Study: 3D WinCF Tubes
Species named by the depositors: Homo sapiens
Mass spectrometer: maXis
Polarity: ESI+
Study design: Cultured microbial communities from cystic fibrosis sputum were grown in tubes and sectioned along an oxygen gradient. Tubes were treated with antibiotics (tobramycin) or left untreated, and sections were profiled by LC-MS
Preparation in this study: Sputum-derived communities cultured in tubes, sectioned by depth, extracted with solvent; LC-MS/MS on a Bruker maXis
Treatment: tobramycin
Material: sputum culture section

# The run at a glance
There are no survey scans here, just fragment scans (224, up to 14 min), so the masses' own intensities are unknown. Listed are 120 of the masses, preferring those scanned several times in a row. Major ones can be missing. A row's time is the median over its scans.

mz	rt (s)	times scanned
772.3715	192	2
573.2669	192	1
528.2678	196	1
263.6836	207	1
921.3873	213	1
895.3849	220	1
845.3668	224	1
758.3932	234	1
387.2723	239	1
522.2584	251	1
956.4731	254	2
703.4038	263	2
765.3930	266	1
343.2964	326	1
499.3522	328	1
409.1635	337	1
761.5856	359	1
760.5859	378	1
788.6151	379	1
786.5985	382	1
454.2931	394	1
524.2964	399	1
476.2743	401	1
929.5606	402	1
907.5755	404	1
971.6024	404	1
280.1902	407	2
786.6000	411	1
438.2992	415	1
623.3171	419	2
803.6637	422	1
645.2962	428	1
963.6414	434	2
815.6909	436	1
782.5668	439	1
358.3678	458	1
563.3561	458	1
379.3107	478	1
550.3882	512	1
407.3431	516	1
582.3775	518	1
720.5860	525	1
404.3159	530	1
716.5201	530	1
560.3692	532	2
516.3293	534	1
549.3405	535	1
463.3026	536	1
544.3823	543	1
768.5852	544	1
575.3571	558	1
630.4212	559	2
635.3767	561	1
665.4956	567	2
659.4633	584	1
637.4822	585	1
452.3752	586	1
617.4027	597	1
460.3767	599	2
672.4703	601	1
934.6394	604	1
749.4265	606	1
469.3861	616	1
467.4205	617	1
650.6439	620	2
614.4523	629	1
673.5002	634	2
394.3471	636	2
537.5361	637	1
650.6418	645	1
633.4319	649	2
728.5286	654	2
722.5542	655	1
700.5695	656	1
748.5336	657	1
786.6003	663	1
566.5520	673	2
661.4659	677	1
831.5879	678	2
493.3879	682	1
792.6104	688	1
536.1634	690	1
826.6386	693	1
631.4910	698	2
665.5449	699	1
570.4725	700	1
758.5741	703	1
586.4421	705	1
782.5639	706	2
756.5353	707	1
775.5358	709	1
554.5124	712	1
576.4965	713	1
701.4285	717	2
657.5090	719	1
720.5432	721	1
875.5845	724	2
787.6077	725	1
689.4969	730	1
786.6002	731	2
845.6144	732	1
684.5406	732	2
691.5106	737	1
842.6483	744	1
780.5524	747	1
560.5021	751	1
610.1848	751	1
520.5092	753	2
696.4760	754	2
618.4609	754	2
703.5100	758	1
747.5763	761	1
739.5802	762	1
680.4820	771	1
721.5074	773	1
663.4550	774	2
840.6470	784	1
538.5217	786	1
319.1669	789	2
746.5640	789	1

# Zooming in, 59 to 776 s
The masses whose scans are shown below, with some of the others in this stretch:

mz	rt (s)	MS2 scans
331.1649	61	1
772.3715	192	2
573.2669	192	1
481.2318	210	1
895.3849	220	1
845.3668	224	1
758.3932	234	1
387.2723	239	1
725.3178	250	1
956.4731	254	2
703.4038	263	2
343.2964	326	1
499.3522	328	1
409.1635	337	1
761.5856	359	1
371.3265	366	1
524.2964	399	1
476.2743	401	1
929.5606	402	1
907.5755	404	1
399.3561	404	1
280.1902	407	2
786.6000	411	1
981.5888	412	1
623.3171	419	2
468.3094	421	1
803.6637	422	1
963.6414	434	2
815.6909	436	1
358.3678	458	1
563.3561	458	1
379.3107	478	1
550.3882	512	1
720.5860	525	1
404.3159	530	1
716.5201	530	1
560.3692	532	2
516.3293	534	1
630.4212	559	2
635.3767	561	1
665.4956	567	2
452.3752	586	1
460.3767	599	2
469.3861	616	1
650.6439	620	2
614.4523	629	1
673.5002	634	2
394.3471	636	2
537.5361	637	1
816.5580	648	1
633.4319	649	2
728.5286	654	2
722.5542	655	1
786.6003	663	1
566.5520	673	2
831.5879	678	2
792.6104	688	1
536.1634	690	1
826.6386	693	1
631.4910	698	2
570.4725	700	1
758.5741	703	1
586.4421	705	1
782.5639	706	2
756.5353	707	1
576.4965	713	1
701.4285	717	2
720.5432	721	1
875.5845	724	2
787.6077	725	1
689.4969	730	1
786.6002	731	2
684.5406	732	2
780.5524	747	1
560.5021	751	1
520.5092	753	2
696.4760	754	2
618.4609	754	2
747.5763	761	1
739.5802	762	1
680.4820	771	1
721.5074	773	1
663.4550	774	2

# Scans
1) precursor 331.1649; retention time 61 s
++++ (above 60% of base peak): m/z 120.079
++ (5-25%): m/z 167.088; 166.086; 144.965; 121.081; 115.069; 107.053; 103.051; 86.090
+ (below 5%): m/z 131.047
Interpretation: Ion formula C18H23N2O4+; adduct and structure open. Estimated probability 1.00. Class: Carboxylic acids and derivatives.
Fragment ions:
- 166.086 = C9H12NO2+
- 103.051 = C3H7N2O2+

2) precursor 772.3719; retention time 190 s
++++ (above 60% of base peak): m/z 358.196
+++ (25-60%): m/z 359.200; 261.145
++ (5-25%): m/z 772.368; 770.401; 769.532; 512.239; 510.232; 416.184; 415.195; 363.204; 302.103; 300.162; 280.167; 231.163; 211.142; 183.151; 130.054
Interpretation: C33H54N7O14+; most likely C33H53N7O14 as [M+H]+. No structure assigned. This scan alone may not settle the call. Estimated probability 0.82.
Fragment ions:
- 772.368 = C33H54N7O14+ (precursor)
- 512.239 = C15H38N5O14+

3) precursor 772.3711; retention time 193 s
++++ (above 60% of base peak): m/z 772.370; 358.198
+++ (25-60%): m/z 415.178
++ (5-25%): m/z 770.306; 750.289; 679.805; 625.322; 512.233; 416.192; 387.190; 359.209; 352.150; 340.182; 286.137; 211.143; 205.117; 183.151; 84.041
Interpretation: C33H54N7O14+; most likely C33H53N7O14 as [M+H]+. No structure assigned. Estimated probability 0.87. Class: Polypeptides. This scan alone may not settle the call.
Fragment ions:
- 772.370 = C33H54N7O14+ (precursor)
- 211.143 = C11H19N2O2+

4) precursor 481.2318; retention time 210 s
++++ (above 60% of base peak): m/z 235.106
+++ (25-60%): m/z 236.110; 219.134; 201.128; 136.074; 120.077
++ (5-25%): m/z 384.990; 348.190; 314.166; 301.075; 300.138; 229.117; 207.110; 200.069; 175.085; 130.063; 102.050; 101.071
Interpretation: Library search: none. Formula: undetermined. Low-mass fragments fit 101.071 C4H9N2O+.

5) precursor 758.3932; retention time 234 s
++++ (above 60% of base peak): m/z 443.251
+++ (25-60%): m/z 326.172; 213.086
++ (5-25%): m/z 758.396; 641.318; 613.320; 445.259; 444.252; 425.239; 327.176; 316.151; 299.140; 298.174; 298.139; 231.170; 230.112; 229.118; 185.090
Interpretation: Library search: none. Formula: undetermined.

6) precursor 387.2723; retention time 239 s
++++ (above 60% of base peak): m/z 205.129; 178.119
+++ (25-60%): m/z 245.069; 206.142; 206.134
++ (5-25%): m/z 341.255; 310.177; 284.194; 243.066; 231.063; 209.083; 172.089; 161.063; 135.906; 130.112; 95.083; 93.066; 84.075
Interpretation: Ion formula C20H36N4NaO2+; adduct and structure open. This scan alone may not settle the call. Some main peaks are unassigned, so the spectrum may be mixed.

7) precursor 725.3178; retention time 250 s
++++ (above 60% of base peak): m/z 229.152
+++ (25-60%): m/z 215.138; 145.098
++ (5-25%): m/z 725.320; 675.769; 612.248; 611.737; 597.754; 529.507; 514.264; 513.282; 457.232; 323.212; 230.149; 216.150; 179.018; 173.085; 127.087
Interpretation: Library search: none. Formula: undetermined. Low-mass fragments fit 127.087 C6H11N2O+.

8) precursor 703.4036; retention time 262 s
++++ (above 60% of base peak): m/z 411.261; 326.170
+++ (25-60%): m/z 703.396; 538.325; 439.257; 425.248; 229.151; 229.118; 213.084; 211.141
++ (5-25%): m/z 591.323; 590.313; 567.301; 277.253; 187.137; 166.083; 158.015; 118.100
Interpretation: C35H55N6O9+; most likely C35H54N6O9 as [M+H]+. No structure assigned. This scan alone may not settle the call. Estimated probability 0.92.
Fragment ions:
- 703.396 = C35H55N6O9+ (precursor)
- 590.313 = C29H44N5O8+
- 326.170 = C15H24N3O5+
- 277.253 = C19H33O+
- 211.141 = C6H19N4O4+

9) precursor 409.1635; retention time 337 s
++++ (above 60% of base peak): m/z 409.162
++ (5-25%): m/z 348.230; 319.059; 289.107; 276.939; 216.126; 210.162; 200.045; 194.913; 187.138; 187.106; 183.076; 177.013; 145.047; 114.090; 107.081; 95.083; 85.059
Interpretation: Ion formula probably C22H26NaO6+. This scan alone may not settle the call.

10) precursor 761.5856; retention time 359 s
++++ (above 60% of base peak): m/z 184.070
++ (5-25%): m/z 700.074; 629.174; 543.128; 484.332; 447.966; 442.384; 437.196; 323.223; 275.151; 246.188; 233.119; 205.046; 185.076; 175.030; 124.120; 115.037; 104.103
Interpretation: Ion formula probably C41H82N2O8P+. This scan alone may not settle the call.

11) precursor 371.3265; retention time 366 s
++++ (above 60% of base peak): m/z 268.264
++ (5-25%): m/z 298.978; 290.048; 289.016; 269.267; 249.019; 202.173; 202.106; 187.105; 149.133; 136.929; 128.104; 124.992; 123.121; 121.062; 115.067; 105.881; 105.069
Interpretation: Ion formula probably C21H43N2O3+. Some main peaks are unassigned, so the spectrum may be mixed.

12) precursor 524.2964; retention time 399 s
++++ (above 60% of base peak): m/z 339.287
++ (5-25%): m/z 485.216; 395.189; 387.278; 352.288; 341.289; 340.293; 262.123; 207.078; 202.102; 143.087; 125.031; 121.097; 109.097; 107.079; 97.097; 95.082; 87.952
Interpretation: Ion formula probably C24H47NO9P+. Estimated probability 0.74.
Fragment ions:
- 339.287 = C21H39O3+
- 262.123 = C18H16NO+
- 207.078 = C8H16O4P+

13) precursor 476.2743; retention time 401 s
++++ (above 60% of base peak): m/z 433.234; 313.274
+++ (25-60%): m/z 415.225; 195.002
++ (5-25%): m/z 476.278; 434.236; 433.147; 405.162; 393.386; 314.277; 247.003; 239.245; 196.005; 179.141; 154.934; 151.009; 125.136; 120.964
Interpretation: Tentatively the lipid LPE 16:0 (C21H44NO7P, [M+Na]+).

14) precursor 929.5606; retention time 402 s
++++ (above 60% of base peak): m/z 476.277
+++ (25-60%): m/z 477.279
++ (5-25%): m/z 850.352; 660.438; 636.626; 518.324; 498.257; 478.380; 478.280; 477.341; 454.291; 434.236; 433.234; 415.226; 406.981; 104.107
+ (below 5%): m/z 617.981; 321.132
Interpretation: Elutes with scan 13, and together they fit one molecule, C21H44NO7P, as [M+Na]+ there and [2M+Na]+ here. So this ion is probably C42H88N2NaO14P2+.
Fragment ions:
- 636.626 = C41H82NO3+
- 104.107 = C5H14NO+

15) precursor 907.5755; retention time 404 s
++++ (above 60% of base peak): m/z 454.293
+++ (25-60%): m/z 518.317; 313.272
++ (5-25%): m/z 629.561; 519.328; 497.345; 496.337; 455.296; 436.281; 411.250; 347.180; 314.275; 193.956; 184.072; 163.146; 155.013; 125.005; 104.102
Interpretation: Appears at about the same time as scan 13, and together they fit one molecule, C21H44NO7P, as [M+Na]+ there and [2M+H]+ here. The ion is then C42H89N2O14P2+.
Fragment ions:
- 313.272 = C19H37O3+

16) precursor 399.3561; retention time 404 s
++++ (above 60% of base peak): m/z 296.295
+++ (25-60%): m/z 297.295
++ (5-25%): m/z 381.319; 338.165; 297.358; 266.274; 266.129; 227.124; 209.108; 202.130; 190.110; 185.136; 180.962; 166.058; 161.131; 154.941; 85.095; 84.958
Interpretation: Ion formula probably C23H47N2O3+. Estimated probability 0.64.
Ranked candidates for C23H46N2O3 [M+H]+:
- pendecamaine, CCCCCCCCCCCCCCCC(=O)NCCC[N+](C)(C)CC(=O)[O-]: 0.47
- other: 0.53
Fragment ions:
- 296.295 = C19H38NO+
- 161.131 = C12H17+

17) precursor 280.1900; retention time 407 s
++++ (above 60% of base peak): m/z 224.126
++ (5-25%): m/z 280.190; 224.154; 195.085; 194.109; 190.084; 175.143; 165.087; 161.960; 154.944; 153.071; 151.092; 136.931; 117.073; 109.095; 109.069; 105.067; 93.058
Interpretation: Ion formula probably C16H26NO3+. Estimated probability 0.59.
Ranked candidates for C16H25NO3 [M+H]+:
- Axomadol, COc1cccc(C2(O)CC(O)CCC2CN(C)C)c1: 0.22
- other: 0.78
Fragment ions:
- 280.190 = C16H26NO3+ (precursor)
- 224.126 = C12H18NO3+ (loss of C4H8)

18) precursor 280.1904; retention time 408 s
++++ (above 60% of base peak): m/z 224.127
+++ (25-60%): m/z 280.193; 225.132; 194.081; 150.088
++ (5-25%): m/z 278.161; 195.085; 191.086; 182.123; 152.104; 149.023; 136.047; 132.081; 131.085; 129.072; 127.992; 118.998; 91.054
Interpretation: Ion formula probably C16H26NO3+. Some main peaks are unassigned, so the spectrum may be mixed.

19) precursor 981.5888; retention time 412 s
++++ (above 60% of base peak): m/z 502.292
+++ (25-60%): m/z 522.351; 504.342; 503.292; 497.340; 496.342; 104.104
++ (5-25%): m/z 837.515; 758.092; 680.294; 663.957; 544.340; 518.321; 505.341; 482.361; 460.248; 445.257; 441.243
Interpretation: Tentatively the lipid LPE 18:1 (C23H46NO7P, [2M+Na]+). Another ion of the same compound would help confirm this. Estimated probability 0.53.

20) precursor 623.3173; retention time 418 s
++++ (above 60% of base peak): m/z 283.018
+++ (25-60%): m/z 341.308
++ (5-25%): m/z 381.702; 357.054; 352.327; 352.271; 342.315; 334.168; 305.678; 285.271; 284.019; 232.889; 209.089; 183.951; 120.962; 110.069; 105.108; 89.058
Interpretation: Tentatively the lipid LPI 18:0 (C27H53O12P, [M+Na]+). Estimated probability 0.58.

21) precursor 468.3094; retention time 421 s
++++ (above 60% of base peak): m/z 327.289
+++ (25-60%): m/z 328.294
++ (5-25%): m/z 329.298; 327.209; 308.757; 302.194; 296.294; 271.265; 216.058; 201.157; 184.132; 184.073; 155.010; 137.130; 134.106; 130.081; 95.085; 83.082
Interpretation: Ion formula C22H47NO7P+; adduct and structure open. Estimated probability 0.99. Class: Glycerophospholipids.
Fragment ions:
- 327.289 = C20H39O3+
- 296.294 = C19H38NO+
- 271.265 = C17H35O2+
- 184.132 = C10H18NO2+
- 155.010 = C3H8O5P+
- 95.085 = C7H11+

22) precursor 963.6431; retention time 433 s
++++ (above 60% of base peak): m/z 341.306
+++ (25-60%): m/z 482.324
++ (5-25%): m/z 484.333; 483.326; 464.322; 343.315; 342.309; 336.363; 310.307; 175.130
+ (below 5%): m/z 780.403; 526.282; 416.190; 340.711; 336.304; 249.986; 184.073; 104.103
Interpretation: Ion formula probably C46H97N2O14P2+. Estimated probability 0.75. Class: Glycerophospholipids.
Fragment ions:
- 336.363 = C23H46N+
- 249.986 = C3H10NO8P2+

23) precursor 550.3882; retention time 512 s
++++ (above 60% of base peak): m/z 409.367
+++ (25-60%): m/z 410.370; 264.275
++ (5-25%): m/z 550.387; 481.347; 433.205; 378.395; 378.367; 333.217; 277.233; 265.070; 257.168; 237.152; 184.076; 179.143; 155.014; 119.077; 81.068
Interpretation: Precursor ion composition C28H57NO7P+; no structure assigned.
Fragment ions:
- 550.387 = C28H57NO7P+ (precursor)
- 409.367 = C26H49O3+
- 333.217 = C17H34O4P+
- 179.143 = C12H19O+

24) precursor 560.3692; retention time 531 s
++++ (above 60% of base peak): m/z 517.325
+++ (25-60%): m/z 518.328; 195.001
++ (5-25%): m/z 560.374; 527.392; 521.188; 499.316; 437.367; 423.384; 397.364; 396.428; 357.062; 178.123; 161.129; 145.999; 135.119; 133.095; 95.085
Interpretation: Tentatively the lipid LPE 22:0 (C27H56NO7P, [M+Na]+). Estimated probability 0.52.
Fragment ions:
- 517.325 = C25H51NaO7P+ (loss of C2H5N)
- 499.316 = C25H49NaO6P+ (loss of C2H7NO)
- 397.364 = C25H49O3+
- 195.001 = C3H9NaO6P+
- 178.123 = C11H16NO+
- 95.085 = C7H11+

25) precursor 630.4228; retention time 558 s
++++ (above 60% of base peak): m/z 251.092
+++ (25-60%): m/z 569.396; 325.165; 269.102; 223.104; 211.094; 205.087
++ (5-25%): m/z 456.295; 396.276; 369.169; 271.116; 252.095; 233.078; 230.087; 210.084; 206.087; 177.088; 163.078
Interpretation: Ion formula probably C33H60NO10+. This scan alone may not settle the call. Estimated probability 0.75.
Fragment ions:
- 456.295 = C24H42NO7+
- 396.276 = C22H38NO5+
- 325.165 = C17H25O6+
- 271.116 = C13H19O6+
- 269.102 = C13H17O6+
- 251.092 = C13H15O5+
- 233.078 = C13H13O4+
- 230.087 = C6H16NO8+
- 211.094 = C11H15O4+

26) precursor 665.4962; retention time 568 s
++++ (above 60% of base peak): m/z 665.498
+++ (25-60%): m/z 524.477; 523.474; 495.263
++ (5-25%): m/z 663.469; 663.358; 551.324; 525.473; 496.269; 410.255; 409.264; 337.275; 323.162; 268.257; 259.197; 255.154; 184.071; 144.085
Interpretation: Ion formula probably C35H71NO8P+. The selected precursor is its M+1 isotope peak.

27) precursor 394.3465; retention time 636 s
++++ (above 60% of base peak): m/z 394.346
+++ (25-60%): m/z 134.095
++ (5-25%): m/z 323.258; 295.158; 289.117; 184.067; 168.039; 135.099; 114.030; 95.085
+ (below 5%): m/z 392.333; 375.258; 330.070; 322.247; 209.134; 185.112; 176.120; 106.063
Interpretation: [M+H]+ of C28H43N; best candidate, uncertain: DODPA, CC(C)(C)CC(C)(C)c1ccc(Nc2ccc(C(C)(C)CC(C)(C)C)cc2)cc1.

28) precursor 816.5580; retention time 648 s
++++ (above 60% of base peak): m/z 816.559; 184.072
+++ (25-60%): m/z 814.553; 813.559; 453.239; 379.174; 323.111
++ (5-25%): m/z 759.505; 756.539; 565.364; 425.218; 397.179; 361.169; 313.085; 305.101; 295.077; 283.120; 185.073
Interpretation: Precursor ion composition C47H79NO8P+; no structure assigned.
Fragment ions:
- 565.364 = C32H54O6P+
- 453.239 = C24H38O6P+
- 313.085 = C21H13O3+

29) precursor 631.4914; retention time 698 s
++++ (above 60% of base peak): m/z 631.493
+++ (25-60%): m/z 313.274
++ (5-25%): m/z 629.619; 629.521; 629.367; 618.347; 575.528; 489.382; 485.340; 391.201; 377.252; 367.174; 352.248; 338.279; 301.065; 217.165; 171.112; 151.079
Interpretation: Ion formula probably C39H67O6+. This scan alone may not settle the call.

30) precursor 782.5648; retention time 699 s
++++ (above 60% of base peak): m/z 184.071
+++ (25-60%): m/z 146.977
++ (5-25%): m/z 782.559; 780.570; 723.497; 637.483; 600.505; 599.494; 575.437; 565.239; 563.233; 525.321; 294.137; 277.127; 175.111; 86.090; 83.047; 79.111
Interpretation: Tentatively the lipid PC 36:4 (C44H80NO8P, [M+H]+). Estimated probability 0.58.
Fragment ions:
- 782.559 = C44H81NO8P+ (precursor)
- 723.497 = C41H72O8P+ (loss of C3H9N)
- 600.505 = C35H71NO4P+
- 175.111 = C12H15O+

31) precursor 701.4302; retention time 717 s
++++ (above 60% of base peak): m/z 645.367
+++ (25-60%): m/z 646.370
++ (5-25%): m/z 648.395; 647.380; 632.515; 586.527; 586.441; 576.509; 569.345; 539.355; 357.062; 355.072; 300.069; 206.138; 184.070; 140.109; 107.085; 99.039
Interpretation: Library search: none. Formula: undetermined. Neutral losses: C4H8 to 645.367. Low-mass fragments fit 107.085 C8H11+.

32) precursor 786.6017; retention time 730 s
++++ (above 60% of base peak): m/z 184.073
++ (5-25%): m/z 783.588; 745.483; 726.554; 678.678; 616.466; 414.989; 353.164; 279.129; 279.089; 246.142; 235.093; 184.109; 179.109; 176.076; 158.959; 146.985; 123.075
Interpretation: Ion formula probably C44H85NO8P+. Estimated probability 0.75. Class: Glycerophospholipids.
Fragment ions:
- 616.466 = C34H67NO6P+
- 184.109 = C6H19NO3P+

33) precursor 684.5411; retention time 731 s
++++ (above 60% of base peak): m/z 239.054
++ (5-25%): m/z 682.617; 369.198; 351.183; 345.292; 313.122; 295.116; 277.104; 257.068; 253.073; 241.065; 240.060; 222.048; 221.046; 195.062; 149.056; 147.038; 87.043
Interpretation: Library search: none. Formula: undetermined. Low-mass fragments fit 87.043 C4H7O2+.

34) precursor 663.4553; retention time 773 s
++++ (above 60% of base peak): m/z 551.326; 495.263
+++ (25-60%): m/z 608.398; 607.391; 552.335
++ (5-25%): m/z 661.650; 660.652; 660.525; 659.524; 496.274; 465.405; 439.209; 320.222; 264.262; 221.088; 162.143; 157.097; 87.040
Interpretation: C42H64O4P+; most likely C42H63O4P as [M+H]+. No structure assigned. Estimated probability 0.80. Class: Organic phosphoric acids and derivatives.
Ranked candidates for C42H63O4P [M+H]+:
- Tris(2,4-di-tert-butylphenyl)phosphate, CC(C)(C)c1ccc(OP(=O)(Oc2ccc(C(C)(C)C)cc2C(C)(C)C)Oc2ccc(C(C)(C)C)cc2C(C)(C)C)c(C(C)(C)C)c1: 0.43
- tris(2,6-ditert-butylphenyl) phosphate, CC(C)(C)c1cccc(C(C)(C)C)c1OP(=O)(Oc1c(C(C)(C)C)cccc1C(C)(C)C)Oc1c(C(C)(C)C)cccc1C(C)(C)C: 0.07
- tris(2,5-ditert-butylphenyl) phosphate, CC(C)(C)c1ccc(C(C)(C)C)c(OP(=O)(Oc2cc(C(C)(C)C)ccc2C(C)(C)C)Oc2cc(C(C)(C)C)ccc2C(C)(C)C)c1: 0.04
- other: 0.46
Fragment ions:
- 607.391 = C38H56O4P+ (loss of C4H8)
- 551.326 = C34H48O4P+
- 495.263 = C30H40O4P+

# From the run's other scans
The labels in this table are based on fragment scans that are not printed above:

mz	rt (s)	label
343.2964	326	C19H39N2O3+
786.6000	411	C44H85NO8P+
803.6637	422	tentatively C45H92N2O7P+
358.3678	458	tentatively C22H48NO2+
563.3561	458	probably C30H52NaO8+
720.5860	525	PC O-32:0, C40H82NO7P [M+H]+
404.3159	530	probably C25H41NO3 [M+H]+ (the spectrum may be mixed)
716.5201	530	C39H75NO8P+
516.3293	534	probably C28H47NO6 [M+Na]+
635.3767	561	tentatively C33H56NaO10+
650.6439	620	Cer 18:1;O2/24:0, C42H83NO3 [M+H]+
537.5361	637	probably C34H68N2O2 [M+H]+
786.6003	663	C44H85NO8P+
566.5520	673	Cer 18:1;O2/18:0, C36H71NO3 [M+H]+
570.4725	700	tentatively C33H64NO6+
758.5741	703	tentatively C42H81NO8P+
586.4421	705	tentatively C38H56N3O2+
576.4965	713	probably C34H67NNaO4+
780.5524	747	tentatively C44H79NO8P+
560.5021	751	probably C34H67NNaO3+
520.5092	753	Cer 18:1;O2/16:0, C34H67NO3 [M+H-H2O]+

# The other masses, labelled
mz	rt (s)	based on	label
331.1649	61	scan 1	C18H23N2O4+
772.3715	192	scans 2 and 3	probably C33H53N7O14 [M+H]+
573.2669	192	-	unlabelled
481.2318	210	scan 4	unlabelled
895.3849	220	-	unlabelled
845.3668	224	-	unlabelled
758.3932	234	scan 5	unlabelled
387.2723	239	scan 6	probably C20H36N4NaO2+ (the spectrum may be mixed)
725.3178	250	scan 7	unlabelled
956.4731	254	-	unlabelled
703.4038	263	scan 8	probably C35H54N6O9 [M+H]+
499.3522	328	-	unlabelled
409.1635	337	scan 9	tentatively C22H26NaO6+
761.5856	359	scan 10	tentatively C41H82N2O8P+
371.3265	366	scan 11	tentatively C21H43N2O3+ (the spectrum may be mixed)
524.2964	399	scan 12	tentatively C24H47NO9P+
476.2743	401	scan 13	tentatively LPE 16:0, C21H44NO7P [M+Na]+
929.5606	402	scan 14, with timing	probably [2M+Na]+ of the molecule that gives 476.2743 (tentatively LPE 16:0)
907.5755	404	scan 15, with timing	probably [2M+H]+ of the molecule that gives 476.2743 (tentatively LPE 16:0)
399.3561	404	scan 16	tentatively C23H47N2O3+
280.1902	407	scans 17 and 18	tentatively C16H26NO3+
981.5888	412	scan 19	tentatively LPE 18:1, C23H46NO7P [2M+Na]+
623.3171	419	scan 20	tentatively LPI 18:0, C27H53O12P [M+Na]+
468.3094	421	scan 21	C22H47NO7P+
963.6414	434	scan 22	tentatively C46H97N2O14P2+
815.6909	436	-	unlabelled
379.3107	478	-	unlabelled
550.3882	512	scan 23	C28H57NO7P+
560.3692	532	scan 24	tentatively LPE 22:0, C27H56NO7P [M+Na]+
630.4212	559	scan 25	tentatively C33H60NO10+
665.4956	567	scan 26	perhaps an isotope peak of C35H71NO8P+
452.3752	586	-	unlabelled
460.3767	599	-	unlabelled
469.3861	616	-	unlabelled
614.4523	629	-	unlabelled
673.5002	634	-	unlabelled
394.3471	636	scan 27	tentatively DODPA, C28H43N [M+H]+, usually a lab contaminant
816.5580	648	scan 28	C47H79NO8P+
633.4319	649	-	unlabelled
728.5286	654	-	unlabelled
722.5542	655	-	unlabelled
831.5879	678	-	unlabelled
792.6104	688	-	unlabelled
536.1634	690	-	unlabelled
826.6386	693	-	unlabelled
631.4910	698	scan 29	tentatively C39H67O6+
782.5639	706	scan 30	tentatively PC 36:4, C44H80NO8P [M+H]+
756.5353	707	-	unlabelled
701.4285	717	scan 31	unlabelled
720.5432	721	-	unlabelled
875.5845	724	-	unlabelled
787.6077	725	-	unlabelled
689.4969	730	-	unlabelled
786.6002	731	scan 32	tentatively C44H85NO8P+
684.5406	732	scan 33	unlabelled
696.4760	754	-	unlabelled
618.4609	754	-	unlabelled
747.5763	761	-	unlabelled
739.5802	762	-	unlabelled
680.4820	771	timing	probably [M+NH4]+ of the molecule that gives 663.4550 (C42H63O4P)
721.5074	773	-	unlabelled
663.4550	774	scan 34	probably C42H63O4P [M+H]+

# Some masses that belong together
- At 401 s, 3 masses probably come from one molecule, tentatively LPE 16:0 (C21H44NO7P): 476.2743 [M+Na]+, 907.5755 [2M+H]+ and 929.5606 [2M+Na]+.
- At 774 s, 2 masses probably come from one molecule, C42H63O4P: 663.4550 [M+H]+ and 680.4820 [M+NH4]+.